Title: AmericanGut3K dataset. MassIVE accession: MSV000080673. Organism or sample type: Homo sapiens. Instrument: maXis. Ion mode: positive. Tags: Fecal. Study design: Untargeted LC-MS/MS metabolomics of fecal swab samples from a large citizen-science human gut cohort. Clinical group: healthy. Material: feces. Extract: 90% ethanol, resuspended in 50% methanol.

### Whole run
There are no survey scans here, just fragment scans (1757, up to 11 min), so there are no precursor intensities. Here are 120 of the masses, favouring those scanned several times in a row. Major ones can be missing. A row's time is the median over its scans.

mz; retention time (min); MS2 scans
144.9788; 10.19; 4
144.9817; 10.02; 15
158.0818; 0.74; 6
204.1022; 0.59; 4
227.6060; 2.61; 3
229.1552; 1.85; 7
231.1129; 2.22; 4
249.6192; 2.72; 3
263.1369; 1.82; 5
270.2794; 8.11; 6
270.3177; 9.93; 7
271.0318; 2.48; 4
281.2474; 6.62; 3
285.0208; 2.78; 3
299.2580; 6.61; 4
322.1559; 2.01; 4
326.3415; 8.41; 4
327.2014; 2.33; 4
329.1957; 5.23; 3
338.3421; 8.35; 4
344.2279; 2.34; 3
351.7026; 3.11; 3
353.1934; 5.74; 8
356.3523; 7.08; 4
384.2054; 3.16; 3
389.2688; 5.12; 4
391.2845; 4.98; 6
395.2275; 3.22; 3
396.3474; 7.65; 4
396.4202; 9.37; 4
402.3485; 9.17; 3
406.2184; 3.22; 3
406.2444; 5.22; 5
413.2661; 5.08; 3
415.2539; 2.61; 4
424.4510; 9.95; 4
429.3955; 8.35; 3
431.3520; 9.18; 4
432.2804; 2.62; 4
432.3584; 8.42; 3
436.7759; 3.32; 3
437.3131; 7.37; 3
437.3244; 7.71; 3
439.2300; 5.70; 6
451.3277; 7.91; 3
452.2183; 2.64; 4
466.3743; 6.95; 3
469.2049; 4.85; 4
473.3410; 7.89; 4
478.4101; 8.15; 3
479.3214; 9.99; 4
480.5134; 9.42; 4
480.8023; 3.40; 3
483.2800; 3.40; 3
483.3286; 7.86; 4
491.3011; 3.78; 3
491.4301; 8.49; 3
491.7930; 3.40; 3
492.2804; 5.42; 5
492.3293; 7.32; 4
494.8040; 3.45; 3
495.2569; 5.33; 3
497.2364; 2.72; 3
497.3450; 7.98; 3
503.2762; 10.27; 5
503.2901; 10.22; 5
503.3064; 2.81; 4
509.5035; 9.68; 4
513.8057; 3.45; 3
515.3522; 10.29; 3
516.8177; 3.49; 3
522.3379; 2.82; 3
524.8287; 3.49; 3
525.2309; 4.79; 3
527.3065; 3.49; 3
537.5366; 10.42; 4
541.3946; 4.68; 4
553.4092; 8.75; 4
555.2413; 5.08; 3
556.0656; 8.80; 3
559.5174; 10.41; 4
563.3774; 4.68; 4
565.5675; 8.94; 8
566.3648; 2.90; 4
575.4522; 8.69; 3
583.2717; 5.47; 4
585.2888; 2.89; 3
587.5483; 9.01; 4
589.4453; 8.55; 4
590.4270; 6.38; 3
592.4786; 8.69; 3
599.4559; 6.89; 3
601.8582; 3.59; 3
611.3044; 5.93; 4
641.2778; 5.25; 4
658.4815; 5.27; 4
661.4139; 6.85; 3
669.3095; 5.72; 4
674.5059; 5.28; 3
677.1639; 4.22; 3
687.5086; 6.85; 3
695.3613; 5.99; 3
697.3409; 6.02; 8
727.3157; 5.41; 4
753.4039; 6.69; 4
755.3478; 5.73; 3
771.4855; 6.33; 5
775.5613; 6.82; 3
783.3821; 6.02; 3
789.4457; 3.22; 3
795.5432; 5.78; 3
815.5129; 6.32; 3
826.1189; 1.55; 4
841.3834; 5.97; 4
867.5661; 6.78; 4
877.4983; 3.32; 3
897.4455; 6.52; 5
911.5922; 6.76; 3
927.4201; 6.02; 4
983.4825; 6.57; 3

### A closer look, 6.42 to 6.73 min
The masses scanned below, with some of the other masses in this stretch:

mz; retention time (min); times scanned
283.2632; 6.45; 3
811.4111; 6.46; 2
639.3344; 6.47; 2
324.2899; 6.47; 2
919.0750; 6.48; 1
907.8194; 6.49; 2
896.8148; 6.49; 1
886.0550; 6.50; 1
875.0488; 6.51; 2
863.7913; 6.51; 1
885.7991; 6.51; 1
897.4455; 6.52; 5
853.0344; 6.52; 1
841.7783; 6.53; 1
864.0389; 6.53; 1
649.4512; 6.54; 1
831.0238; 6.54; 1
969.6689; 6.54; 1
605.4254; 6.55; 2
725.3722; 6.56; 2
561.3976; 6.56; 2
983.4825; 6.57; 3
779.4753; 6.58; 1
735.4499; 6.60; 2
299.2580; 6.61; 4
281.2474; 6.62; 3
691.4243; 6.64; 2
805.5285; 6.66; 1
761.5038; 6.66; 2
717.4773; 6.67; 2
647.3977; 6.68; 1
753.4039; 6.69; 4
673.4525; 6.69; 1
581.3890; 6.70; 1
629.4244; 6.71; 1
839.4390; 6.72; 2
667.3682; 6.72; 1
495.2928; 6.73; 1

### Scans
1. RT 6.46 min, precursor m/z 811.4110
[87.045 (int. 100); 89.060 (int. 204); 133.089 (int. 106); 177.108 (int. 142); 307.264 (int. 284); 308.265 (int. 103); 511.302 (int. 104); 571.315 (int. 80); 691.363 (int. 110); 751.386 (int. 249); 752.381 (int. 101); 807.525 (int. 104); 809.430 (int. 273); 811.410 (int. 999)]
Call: Best ion formula, uncertain: C41H63O16+. This scan alone may not settle the call.

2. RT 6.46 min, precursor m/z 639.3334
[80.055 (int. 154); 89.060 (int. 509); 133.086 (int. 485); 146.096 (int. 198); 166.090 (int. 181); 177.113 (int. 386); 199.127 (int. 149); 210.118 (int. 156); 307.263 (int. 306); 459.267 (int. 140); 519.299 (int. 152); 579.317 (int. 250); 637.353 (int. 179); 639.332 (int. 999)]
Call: Best ion formula, uncertain: C31H52NaO12+. This scan alone may not settle the call. Confidence 0.78.
Possible structures for C31H52O12 [M+Na]+ (probability): 0.07 CCCCCCCCCCCCCC(=O)OCC(O)CC1OC(COC(C)=O)C(OC(C)=O)C(OC(C)=O)C1OC(C)=O | 0.03 CCCCCC(C=CC1C(OC(C)=O)CC(OC2OC(CO)C(O)C(O)C2O)C1CCCCCCC(=O)OC)OC(C)=O (in silico) | 0.90 other
Fragment ions: 639.332 = C31H52NaO12+ precursor | 579.317 = C31H47O10+ | 307.263 = C20H35O2+ | 89.060 = C4H9O2+

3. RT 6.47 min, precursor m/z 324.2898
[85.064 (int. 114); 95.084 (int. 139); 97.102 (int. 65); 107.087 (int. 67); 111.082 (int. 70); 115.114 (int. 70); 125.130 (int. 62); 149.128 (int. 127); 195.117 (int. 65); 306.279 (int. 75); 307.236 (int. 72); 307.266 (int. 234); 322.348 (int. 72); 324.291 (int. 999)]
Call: Best ion formula, uncertain: C20H38NO2+. This scan alone may not settle the call.

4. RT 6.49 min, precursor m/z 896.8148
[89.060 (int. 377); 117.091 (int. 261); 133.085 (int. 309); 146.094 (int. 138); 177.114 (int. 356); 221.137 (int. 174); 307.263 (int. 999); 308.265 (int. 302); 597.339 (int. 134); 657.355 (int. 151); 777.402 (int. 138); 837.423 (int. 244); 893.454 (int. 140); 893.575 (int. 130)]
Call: Fragments with one fitting formula: 117.091 C6H13O2+, 89.060 C4H9O2+. Possible markers: 89.060 (polyethylene glycol unit).

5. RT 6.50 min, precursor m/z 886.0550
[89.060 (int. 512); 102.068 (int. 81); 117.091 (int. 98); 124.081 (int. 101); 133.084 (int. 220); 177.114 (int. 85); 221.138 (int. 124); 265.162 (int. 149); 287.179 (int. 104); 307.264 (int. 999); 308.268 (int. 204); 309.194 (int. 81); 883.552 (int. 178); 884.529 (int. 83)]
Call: Fragments with one fitting formula: 117.091 C6H13O2+, 89.060 C4H9O2+. Possible markers: 89.060 (polyethylene glycol unit).

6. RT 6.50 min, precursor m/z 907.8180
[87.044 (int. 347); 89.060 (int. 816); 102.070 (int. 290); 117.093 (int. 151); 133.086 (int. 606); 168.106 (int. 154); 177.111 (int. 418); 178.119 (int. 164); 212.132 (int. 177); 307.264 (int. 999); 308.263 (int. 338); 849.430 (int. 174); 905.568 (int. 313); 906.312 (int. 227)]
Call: Fragments with one fitting formula: 89.060 C4H9O2+, 87.044 C4H7O2+. Possible markers: 89.060 (polyethylene glycol unit).

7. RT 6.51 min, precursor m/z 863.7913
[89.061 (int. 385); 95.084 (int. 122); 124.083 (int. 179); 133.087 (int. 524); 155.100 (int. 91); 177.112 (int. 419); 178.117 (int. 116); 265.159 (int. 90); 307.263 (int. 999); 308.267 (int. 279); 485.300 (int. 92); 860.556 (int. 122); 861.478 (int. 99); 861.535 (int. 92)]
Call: Not annotated.

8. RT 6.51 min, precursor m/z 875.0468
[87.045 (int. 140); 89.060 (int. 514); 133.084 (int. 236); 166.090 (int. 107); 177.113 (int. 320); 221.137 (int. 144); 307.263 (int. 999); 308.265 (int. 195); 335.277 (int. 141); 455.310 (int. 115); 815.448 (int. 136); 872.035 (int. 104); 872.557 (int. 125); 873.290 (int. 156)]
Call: Fragments with one fitting formula: 89.060 C4H9O2+, 87.045 C4H7O2+. Possible markers: 89.060 (polyethylene glycol unit).

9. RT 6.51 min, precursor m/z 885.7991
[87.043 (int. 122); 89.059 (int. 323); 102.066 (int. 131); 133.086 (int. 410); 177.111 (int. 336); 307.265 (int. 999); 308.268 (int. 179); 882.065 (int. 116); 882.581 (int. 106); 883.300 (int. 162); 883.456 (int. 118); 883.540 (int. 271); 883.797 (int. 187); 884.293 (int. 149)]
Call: Fragments with one fitting formula: 89.059 C4H9O2+, 87.043 C4H7O2+. Possible markers: 89.059 (polyethylene glycol unit).

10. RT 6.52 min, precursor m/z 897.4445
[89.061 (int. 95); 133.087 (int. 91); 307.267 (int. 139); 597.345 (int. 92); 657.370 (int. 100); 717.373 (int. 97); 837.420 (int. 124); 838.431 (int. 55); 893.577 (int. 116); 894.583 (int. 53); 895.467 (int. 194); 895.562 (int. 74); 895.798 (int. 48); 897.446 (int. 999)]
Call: Best ion formula, uncertain: C43H70NaO18+. This scan alone may not settle the call.

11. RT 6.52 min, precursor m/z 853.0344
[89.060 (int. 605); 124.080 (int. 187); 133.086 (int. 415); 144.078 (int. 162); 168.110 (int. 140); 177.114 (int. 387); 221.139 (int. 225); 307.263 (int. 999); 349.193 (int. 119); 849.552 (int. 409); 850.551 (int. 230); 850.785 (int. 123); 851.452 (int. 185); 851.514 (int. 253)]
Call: Fragments with one fitting formula: 89.060 C4H9O2+. Possible markers: 89.060 (polyethylene glycol unit).

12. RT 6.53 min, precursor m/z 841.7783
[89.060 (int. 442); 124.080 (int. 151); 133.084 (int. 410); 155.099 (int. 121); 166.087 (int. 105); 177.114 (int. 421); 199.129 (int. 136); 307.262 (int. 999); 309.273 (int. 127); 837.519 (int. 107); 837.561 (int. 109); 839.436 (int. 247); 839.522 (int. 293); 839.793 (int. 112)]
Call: Fragments with one fitting formula: 89.060 C4H9O2+. Possible markers: 89.060 (polyethylene glycol unit).

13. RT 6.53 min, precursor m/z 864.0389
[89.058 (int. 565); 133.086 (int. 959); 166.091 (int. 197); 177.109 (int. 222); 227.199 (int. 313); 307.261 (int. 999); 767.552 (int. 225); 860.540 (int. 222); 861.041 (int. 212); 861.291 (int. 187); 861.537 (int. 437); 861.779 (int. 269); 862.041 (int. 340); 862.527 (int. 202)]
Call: No confident match or formula.

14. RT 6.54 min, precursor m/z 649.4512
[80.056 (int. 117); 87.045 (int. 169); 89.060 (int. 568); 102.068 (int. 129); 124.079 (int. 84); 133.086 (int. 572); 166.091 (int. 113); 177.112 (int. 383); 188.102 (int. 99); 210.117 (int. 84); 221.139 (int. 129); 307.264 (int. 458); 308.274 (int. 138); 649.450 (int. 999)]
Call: [M+Na]+ of C32H66O11; a weak lead is CCCCCCCCCCCCOCCOCCOCCOCCOCCOCCOCCOCCOCCOCCO or something close to it. This scan alone may not settle the call. Confidence 0.64.
Fragment ions: 649.450 = C32H66NaO11+ precursor | 307.264 = C20H35O2+ | 89.060 = C4H9O2+ | 87.045 = C4H7O2+

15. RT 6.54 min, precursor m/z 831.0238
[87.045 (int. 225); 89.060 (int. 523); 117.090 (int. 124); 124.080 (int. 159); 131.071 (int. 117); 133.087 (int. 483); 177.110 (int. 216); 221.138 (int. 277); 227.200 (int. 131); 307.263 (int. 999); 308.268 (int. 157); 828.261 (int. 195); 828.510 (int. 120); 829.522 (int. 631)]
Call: Fragments with one fitting formula: 89.060 C4H9O2+, 87.045 C4H7O2+. Possible markers: 89.060 (polyethylene glycol unit).

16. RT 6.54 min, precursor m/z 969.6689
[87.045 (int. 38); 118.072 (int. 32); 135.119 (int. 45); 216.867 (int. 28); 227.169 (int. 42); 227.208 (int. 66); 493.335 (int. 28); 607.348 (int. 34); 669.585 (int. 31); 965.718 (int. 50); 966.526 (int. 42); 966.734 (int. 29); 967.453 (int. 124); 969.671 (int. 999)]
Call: Ion formula C48H98NaO17+; adduct and structure open. This ion alone may not settle the call.

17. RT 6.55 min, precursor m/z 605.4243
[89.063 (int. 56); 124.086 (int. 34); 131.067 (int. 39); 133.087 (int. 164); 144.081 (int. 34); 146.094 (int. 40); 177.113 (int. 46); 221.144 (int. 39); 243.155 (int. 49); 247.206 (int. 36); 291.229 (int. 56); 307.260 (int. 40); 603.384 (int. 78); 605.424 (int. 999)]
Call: Best ion formula, uncertain: C30H62NaO10+. This scan alone may not settle the call.

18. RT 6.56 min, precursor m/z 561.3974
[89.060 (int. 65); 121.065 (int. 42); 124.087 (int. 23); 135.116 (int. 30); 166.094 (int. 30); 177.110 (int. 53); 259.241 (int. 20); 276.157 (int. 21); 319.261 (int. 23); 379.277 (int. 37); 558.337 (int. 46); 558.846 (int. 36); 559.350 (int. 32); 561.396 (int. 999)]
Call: Best ion formula, uncertain: C28H58NaO9+. This scan alone may not settle the call.

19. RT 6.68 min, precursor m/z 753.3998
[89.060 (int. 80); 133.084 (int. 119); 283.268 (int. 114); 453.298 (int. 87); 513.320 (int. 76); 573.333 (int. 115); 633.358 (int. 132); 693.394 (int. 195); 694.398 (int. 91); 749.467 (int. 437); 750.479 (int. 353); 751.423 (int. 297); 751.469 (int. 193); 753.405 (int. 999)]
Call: Losses from the precursor: C6H12O6 to 573.333. Fragments with one fitting formula: 89.060 C4H9O2+. Possible markers: 89.060 (polyethylene glycol unit).

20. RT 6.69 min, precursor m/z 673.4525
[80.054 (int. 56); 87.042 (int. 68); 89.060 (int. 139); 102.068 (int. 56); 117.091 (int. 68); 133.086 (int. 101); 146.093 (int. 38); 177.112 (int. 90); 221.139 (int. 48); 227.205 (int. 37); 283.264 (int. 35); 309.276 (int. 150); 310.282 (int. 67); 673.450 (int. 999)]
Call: Best ion formula, uncertain: C36H65O11+. Confidence 0.59.
Possible structures for C36H64O11 [M+H]+ (probability): 0.14 CCCCCCCCCCCC(=O)OCCOCCOCCOCCOCCOCCOCCOCCOCCOc1ccccc1 | 0.86 other
Fragment ions: 309.276 = C20H37O2+ | 283.264 = C18H35O2+ | 117.091 = C6H13O2+ | 89.060 = C4H9O2+

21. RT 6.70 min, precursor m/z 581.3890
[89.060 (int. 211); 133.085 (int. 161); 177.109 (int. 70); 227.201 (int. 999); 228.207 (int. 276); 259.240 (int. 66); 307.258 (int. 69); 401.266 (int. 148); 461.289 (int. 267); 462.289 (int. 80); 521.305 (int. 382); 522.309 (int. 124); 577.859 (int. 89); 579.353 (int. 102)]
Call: [M+H]+ of C29H56O11; a weak lead is CCCCCCCCCCCC(=O)OCCOCCOCCOCCOCCOCCOCCOCCC(=O)O or something close to it. Confidence 0.50.
Possible structures for C29H56O11 [M+H]+ (probability): 0.35 CCCCCCCCCCCC(=O)OCCOCCOCCOCCOCCOCCOCCOCCC(=O)O | 0.14 CCCCCCCCCCCC(=O)OCCOCCOCCOCCOCCOCCOCCOCC(=O)OC | 0.51 other
Fragment ions: 259.240 = C19H31+ | 227.201 = C14H27O2+ | 89.060 = C4H9O2+

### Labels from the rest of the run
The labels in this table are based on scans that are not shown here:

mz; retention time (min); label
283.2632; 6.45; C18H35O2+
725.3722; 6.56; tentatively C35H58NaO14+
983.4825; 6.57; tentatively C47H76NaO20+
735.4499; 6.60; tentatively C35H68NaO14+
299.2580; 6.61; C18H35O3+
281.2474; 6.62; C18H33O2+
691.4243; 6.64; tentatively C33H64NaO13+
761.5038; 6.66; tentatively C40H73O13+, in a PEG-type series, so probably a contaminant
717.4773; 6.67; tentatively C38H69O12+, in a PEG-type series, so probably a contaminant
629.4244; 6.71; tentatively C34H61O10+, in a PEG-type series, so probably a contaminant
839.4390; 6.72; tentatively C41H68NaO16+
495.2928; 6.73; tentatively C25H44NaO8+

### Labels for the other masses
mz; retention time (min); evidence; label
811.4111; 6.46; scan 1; tentatively C41H63O16+
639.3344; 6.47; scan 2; tentatively C31H52NaO12+
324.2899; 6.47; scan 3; tentatively C20H38NO2+
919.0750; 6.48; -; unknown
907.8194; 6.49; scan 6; unknown
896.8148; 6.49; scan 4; unknown
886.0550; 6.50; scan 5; unknown
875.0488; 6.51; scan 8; unknown
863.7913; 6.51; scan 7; unknown
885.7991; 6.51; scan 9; unknown
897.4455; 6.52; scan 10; tentatively C43H70NaO18+
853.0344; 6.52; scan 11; unknown
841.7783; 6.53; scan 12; unknown
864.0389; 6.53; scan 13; unknown
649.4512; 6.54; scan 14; tentatively CCCCCCCCCCCCOCCOCCOCCOCCOCCOCCOCCOCCOCCOCCO or an isomer, C32H66O11 [M+Na]+, usually a lab contaminant
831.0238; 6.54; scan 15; unknown
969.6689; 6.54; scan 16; probably C48H98NaO17+
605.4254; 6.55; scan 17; tentatively C30H62NaO10+
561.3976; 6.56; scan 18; tentatively C28H58NaO9+
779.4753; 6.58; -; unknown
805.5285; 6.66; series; likely an ethoxylated polymer, one of a series with steps of C2H4O
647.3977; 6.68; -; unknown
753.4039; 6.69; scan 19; unknown
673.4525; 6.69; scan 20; tentatively C36H65O11+, in a PEG-type series, so probably a contaminant
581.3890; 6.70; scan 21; tentatively CCCCCCCCCCCC(=O)OCCOCCOCCOCCOCCOCCOCCOCCC(=O)O or an isomer, C29H56O11 [M+H]+, usually a lab contaminant
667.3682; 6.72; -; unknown